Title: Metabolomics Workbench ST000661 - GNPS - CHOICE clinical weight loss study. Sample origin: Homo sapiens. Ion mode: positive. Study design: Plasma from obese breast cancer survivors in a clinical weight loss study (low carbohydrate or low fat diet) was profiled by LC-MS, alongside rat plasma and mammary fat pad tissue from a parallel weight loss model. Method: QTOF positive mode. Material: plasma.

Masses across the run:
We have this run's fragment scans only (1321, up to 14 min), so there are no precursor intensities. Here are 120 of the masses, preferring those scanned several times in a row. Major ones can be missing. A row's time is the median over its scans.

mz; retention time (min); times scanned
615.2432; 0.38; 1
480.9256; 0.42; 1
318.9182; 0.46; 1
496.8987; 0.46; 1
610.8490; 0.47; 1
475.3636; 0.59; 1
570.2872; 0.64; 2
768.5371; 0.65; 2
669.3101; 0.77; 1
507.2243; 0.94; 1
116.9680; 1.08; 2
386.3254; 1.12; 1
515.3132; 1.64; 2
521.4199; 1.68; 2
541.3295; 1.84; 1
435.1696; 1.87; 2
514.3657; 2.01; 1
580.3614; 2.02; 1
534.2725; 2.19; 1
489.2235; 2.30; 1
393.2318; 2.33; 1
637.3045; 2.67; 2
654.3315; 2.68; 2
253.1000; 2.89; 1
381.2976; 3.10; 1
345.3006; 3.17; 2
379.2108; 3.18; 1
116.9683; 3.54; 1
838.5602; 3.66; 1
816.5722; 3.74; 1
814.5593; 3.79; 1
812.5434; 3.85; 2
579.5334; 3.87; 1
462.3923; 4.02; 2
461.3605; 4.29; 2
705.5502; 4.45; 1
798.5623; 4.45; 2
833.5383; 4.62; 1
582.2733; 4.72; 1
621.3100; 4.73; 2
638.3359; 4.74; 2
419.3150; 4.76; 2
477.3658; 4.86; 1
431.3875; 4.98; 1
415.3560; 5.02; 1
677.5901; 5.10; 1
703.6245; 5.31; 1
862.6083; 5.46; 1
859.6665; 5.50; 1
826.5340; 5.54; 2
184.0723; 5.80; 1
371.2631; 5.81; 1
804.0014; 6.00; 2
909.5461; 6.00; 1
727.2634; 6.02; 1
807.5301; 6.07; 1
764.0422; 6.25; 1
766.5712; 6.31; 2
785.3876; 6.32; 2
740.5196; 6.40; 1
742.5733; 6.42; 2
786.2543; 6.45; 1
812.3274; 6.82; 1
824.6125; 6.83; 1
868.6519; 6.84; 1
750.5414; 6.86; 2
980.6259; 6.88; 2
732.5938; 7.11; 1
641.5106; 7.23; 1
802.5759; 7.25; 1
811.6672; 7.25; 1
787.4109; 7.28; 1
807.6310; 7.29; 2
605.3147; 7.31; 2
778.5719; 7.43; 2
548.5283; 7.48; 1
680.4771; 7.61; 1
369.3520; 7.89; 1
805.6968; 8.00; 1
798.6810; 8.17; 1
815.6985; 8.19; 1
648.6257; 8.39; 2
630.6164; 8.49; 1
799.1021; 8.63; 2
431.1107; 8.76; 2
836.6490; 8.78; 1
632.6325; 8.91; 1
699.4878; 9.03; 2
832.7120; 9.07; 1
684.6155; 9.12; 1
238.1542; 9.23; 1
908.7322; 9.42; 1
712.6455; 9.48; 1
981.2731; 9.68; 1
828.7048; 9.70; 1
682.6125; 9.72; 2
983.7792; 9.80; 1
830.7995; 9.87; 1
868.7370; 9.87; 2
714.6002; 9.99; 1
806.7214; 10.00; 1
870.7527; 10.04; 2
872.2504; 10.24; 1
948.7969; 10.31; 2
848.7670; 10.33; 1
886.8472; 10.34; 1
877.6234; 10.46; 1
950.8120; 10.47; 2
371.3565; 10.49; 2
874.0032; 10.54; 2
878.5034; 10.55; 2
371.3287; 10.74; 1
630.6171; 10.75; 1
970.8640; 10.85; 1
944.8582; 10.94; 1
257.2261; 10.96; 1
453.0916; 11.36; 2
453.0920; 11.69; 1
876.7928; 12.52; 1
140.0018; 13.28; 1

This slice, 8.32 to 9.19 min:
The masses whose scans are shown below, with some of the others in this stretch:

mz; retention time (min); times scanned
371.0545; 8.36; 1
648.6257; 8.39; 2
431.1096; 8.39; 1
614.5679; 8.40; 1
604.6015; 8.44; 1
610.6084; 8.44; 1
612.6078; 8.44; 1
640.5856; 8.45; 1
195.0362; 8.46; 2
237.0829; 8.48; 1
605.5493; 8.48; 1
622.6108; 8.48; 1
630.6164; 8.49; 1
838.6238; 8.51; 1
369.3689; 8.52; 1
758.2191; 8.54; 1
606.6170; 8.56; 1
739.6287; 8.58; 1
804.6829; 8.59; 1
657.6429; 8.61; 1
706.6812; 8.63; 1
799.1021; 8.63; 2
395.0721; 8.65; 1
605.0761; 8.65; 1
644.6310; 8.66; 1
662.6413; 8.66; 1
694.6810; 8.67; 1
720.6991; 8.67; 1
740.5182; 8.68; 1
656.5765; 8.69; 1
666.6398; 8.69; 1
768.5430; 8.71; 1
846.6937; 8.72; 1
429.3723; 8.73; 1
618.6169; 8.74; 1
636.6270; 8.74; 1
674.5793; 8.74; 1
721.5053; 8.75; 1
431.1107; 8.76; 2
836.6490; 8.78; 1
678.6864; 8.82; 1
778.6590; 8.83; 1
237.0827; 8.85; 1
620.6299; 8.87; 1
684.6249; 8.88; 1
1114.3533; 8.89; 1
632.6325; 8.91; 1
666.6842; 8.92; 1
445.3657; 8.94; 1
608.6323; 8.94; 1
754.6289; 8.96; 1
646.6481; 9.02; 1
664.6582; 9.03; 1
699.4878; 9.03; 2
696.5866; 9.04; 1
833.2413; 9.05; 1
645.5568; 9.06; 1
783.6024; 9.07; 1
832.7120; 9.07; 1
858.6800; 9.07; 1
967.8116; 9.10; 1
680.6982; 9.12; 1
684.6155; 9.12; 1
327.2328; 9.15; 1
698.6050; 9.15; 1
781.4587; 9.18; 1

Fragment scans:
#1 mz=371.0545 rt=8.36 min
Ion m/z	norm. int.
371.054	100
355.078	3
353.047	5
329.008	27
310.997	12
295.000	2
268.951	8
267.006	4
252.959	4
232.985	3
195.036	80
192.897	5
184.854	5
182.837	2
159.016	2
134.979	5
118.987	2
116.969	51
Likely metal adduct ion. (p = 0.78)

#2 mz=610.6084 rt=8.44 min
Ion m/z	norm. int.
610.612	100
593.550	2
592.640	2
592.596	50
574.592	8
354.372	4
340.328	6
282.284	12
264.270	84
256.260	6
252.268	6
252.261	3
A weak lead: Cer 39:0;O2, C39H79NO3, [M+H]+. This scan alone may not settle the call. (p = 0.56).
Annotated peaks:
  252.268 C17H34N+
  264.270 C18H34N+
  354.372 C23H48NO+
  574.592 C39H76NO+ (loss of 2 H2O)
  610.612 C39H80NO3+ (precursor)

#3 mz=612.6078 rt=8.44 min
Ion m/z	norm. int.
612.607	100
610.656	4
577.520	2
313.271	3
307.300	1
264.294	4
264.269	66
Formula candidates: C42H78NO+, score 0.25.

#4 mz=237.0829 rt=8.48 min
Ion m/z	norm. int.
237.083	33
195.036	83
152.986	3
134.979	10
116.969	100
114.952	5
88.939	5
Likely inorganic or metal-containing ion. (p = 0.93)

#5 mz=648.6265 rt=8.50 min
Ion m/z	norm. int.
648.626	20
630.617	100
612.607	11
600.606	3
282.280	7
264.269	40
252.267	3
[M+H]+ of Cer 18:1;O2/24:1, C42H81NO3 (rule-based lipid annotation).
Annotated peaks:
  264.269 C18H34N+
  282.280 C18H36NO+
  612.607 C42H78NO+ (loss of 2 H2O)
  630.617 C42H80NO2+ (loss of H2O)
  648.626 C42H82NO3+ (precursor)

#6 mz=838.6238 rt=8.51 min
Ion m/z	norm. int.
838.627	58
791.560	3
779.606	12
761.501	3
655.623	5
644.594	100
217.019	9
Probably PC 38:1, C46H90NO8P, as [M+Na]+. Another ion of the same compound would help confirm this. (p = 0.82).
Annotated peaks:
  655.623 C41H83O5+ (loss of C5H7NNaO3P)
  838.627 C46H90NNaO8P+ (precursor)

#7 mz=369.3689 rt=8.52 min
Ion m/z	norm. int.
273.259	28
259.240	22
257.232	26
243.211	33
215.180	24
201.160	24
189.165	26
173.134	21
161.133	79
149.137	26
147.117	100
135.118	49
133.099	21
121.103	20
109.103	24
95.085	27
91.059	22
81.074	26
By mass alone: 161.133 C12H17+, 147.117 C11H15+, 135.118 C10H15+, 95.085 C7H11+. Formula candidates: C24H49O2+, score 0.17.

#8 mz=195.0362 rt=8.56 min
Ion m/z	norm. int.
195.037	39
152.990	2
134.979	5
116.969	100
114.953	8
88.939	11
Likely inorganic or metal-containing ion. (p = 0.80)

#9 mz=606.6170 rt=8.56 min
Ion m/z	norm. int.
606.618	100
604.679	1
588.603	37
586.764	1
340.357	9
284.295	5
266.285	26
Ion formula C40H80NO2+; adduct and structure open. (p = 1.00). Class: Sphingolipids.
Annotated peaks:
  266.285 C18H36N+
  284.295 C18H38NO+
  340.357 C22H46NO+
  606.618 C40H80NO2+ (precursor)
Possible structures for C40H79NO2 [M+H]+ (probability):
  N-[(E,2S,3R)-3-hydroxyoctadec-4-en-2-yl]docosanamide, CCCCCCCCCCCCCC=CC(O)C(C)NC(=O)CCCCCCCCCCCCCCCCCCCCC: 43%
  CCCCCCCCCCCCCC=CC(O)CCNC(=O)CCCCCCCCCCCCCCCCCCCCC (in silico): 3%
  CCCCCCCCCCCCCC=CCC(CO)NC(=O)CCCCCCCCCCCCCCCCCCCCC (in silico): 3%
  none of these: 51%

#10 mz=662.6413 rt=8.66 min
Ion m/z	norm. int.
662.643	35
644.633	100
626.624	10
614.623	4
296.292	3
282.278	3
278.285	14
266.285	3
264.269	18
A weak lead: Cer 43:2;O2, C43H83NO3, [M+H]+. (p = 0.59).
Annotated peaks:
  264.269 C18H34N+
  278.285 C19H36N+
  626.624 C43H80NO+ (loss of 2 H2O)
  644.633 C43H82NO2+ (loss of H2O)
  662.643 C43H84NO3+ (precursor)

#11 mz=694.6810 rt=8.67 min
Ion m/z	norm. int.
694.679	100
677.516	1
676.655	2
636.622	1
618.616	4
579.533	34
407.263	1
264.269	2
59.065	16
Likely inorganic or metal-containing ion. (p = 0.80)

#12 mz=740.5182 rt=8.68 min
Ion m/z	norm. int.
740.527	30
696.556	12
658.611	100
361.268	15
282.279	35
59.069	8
Ion formula probably C41H75NO8P+.

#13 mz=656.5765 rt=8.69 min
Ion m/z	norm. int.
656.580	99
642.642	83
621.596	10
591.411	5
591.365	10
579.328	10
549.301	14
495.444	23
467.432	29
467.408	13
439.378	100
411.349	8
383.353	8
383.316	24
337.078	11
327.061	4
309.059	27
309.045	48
Ion formula C39H78NO6+; adduct and structure open.

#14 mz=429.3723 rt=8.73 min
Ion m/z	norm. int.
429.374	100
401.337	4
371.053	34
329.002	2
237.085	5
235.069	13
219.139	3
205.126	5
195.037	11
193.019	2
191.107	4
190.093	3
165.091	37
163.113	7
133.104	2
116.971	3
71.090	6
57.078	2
Ion formula probably C29H49O2+. This scan alone may not settle the call.

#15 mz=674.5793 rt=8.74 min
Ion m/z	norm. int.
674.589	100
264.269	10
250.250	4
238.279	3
A weak lead: Cer 41:1;O2, C41H81NO3, [M+K]+. Another ion of the same compound would help confirm this. (p = 0.59).
Annotated peaks:
  264.269 C18H34N+
  674.589 C41H81KNO3+ (precursor)

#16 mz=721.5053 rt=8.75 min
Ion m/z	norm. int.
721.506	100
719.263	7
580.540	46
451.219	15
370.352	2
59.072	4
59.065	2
Formula candidates: C38H73O12+, score 0.09.

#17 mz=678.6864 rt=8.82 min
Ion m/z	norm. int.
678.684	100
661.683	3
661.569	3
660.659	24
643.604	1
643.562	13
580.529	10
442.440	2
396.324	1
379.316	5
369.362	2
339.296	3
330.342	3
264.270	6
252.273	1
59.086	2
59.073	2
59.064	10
Likely inorganic or metal-containing ion. (p = 0.80)

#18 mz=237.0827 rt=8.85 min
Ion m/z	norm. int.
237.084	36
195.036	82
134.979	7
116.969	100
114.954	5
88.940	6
Likely inorganic or metal-containing ion. (p = 0.93)

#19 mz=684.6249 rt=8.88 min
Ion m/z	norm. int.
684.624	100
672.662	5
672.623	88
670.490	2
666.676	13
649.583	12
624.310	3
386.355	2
Likely inorganic or metal-containing ion. (p = 0.80)

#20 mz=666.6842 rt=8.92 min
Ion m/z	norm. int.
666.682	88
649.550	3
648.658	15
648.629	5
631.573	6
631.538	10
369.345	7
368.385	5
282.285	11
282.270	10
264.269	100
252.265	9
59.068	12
Likely inorganic or metal-containing ion. This scan alone may not settle the call. (p = 0.78)

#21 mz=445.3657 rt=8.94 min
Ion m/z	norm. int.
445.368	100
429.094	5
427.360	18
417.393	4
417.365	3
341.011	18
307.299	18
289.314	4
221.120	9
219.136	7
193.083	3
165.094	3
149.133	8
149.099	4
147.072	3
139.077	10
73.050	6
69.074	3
Ion formula probably C29H49O3+.

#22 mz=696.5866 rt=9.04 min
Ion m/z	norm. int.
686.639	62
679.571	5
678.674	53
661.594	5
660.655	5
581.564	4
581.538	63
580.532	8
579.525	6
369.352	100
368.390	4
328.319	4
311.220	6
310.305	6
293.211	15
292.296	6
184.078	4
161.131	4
Ion formula C45H78NO4+; adduct and structure open. (p = 0.92). Class: Steroids and steroid derivatives. This scan alone may not settle the call.
Annotated peaks:
  293.211 C18H29O3+
  369.352 C27H45+
  580.532 C36H70NO4+ (loss of C9H8)
  679.571 C45H75O4+ (loss of NH3)

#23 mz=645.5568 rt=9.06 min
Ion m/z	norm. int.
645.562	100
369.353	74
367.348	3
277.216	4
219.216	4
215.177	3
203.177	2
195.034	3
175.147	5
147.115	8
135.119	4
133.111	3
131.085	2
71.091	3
A weak lead: CE 18:4, C45H72O2, [M+H]+. This scan alone may not settle the call. (p = 0.59).
Annotated peaks:
  277.216 C18H29O2+
  369.353 C27H45+
  645.562 C45H73O2+ (precursor)

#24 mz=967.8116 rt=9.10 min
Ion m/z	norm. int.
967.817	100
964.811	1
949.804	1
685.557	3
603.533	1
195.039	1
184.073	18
Tentatively CCCCCCCCC=CCCCCCC(=O)OC(C=CCCCCCCCCCCCC)C(COP(=O)([O-])OCC[N+](C)(C)C)NC(=O)CCCCCCCCCCCCCCCCCC or a related isomer (C57H111N2O7P, [M+H]+). (p = 0.51).
Annotated peaks:
  184.073 C5H15NO4P+
  685.557 C40H78O6P+
  967.817 C57H112N2O7P+ (precursor)

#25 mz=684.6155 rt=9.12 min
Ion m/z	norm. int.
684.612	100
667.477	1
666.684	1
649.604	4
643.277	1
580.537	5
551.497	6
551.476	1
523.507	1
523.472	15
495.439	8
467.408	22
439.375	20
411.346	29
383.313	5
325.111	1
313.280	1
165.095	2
Lipid: TG 38:0 (C41H78O6, [M+NH4]+).
Annotated peaks:
  411.346 C25H47O4+
  467.408 C29H55O4+
  495.439 C31H59O4+ (loss of C10H23NO2)
  523.472 C33H63O4+ (loss of C8H19NO2)
  523.507 C34H67O3+ (loss of C7H15NO3)
  684.612 C41H82NO6+ (precursor)

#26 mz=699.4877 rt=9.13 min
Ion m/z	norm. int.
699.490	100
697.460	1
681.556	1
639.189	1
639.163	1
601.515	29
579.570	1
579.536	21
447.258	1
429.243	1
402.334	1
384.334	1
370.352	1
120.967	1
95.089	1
C37H73NaO8P+; most likely C37H73O8P as [M+Na]+. No structure assigned. (p = 0.98).
Annotated peaks:
  579.536 C35H72NaO4+ (loss of C2HO4P)
  601.515 C37H70NaO4+ (loss of H3PO4)
  699.490 C37H73NaO8P+ (precursor)

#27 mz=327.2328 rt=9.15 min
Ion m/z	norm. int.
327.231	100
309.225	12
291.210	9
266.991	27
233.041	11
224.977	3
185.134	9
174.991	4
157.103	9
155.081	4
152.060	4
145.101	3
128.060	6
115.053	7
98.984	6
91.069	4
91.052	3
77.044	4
Neutral losses: H2O to 309.225. By mass alone: 145.101 C11H13+.

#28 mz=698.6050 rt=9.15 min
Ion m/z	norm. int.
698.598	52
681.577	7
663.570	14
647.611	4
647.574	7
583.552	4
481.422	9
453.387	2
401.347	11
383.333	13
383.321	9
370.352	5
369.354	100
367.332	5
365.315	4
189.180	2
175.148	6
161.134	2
Ion formula probably C45H80NO4+. (p = 0.66).
Annotated peaks:
  175.148 C13H19+
  369.354 C27H45+
  383.333 C27H43O+
  663.570 C45H75O3+ (loss of H2O + NH3)

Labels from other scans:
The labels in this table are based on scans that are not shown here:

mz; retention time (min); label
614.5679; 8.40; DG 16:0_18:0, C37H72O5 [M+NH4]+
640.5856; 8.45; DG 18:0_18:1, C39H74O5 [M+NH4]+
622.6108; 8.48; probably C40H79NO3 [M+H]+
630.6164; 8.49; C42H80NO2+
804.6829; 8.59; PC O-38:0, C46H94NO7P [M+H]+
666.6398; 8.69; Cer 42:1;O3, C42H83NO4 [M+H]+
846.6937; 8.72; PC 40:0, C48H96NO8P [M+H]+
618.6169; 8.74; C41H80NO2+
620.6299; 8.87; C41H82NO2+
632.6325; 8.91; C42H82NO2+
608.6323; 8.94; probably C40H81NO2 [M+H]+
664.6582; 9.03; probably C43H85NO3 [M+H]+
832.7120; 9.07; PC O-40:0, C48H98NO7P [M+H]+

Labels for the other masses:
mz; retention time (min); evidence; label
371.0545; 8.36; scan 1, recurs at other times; probably a metal adduct ion (perhaps background, or a peak's tail)
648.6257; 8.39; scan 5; Cer 18:1;O2/24:1, C42H81NO3 [M+H]+
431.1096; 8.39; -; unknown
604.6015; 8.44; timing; probably [M+H-H2O]+ of the molecule that gives 622.6108 (C40H79NO3)
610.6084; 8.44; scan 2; tentatively Cer 39:0;O2, C39H79NO3 [M+H]+
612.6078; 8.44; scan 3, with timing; probably [M+H-2H2O]+ of the molecule that gives 648.6257 (Cer 18:1;O2/24:1)
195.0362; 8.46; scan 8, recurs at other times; probably an inorganic or metal-containing ion (perhaps background, or a peak's tail)
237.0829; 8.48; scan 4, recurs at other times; probably an inorganic or metal-containing ion (perhaps background, or a peak's tail)
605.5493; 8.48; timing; probably [M+H-H2O]+ of the molecule that gives 640.5856 (DG 18:0_18:1)
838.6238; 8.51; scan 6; likely PC 38:1, C46H90NO8P [M+Na]+
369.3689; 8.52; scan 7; unknown
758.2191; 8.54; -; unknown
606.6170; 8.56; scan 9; C40H80NO2+
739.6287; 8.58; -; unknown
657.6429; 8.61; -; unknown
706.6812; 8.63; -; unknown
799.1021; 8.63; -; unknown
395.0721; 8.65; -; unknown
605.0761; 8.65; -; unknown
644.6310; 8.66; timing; probably [M+H-H2O]+ of the molecule that gives 662.6413 (tentatively Cer 43:2;O2)
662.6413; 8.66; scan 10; tentatively Cer 43:2;O2, C43H83NO3 [M+H]+
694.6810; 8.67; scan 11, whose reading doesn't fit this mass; unknown
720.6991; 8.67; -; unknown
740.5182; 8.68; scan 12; tentatively C41H75NO8P+
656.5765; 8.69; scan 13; probably C39H78NO6+
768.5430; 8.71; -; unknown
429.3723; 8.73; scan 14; tentatively C29H49O2+
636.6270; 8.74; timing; probably [M+H]+ of the molecule that gives 674.5793 (tentatively Cer 41:1;O2)
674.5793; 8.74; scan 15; tentatively Cer 41:1;O2, C41H81NO3 [M+K]+
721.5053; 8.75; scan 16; unknown
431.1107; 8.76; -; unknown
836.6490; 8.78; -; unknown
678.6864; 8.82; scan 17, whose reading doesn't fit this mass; unknown
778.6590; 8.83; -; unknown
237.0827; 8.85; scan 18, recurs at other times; probably an inorganic or metal-containing ion (perhaps background, or a peak's tail)
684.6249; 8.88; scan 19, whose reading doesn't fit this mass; unknown
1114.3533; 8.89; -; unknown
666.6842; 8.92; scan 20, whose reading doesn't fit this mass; unknown
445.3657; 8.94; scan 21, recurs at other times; tentatively C29H49O3+ (perhaps background, or a peak's tail)
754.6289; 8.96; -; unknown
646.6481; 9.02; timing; probably [M+H-H2O]+ of the molecule that gives 664.6582 (C43H85NO3)
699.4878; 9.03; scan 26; probably C37H73O8P [M+Na]+
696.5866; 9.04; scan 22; probably C45H78NO4+
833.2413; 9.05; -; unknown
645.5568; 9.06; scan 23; tentatively CE 18:4, C45H72O2 [M+H]+
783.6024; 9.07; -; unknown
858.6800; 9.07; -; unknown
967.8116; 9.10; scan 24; tentatively CCCCCCCCC=CCCCCCC(=O)OC(C=CCCCCCCCCCCCC)C(COP(=O)([O-])OCC[N+](C)(C)C)NC(=O)CCCCCCCCCCCCCCCCCC or an isomer, C57H111N2O7P [M+H]+
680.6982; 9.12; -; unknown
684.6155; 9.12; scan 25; TG 38:0, C41H78O6 [M+NH4]+
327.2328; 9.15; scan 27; unknown
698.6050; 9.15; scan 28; tentatively C45H80NO4+
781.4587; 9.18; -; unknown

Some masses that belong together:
- At 8.39 min, 2 masses probably come from one molecule, Cer 18:1;O2/24:1 (C42H81NO3): 648.6257 [M+H]+ and 612.6078 [M+H-2H2O]+.
- At 8.45 min, 2 masses probably come from one molecule, DG 18:0_18:1 (C39H74O5): 640.5856 [M+NH4]+ and 605.5493 [M+H-H2O]+.
- At 8.48 min, 2 masses probably come from one molecule, C40H79NO3: 622.6108 [M+H]+ and 604.6015 [M+H-H2O]+.
- At 8.66 min, 2 masses probably come from one molecule, tentatively Cer 43:2;O2 (C43H83NO3): 662.6413 [M+H]+ and 644.6310 [M+H-H2O]+.
- At 8.74 min, 2 masses probably come from one molecule, tentatively Cer 41:1;O2 (C41H81NO3): 674.5793 [M+K]+ and 636.6270 [M+H]+.
- At 9.03 min, 2 masses probably come from one molecule, C43H85NO3: 664.6582 [M+H]+ and 646.6481 [M+H-H2O]+.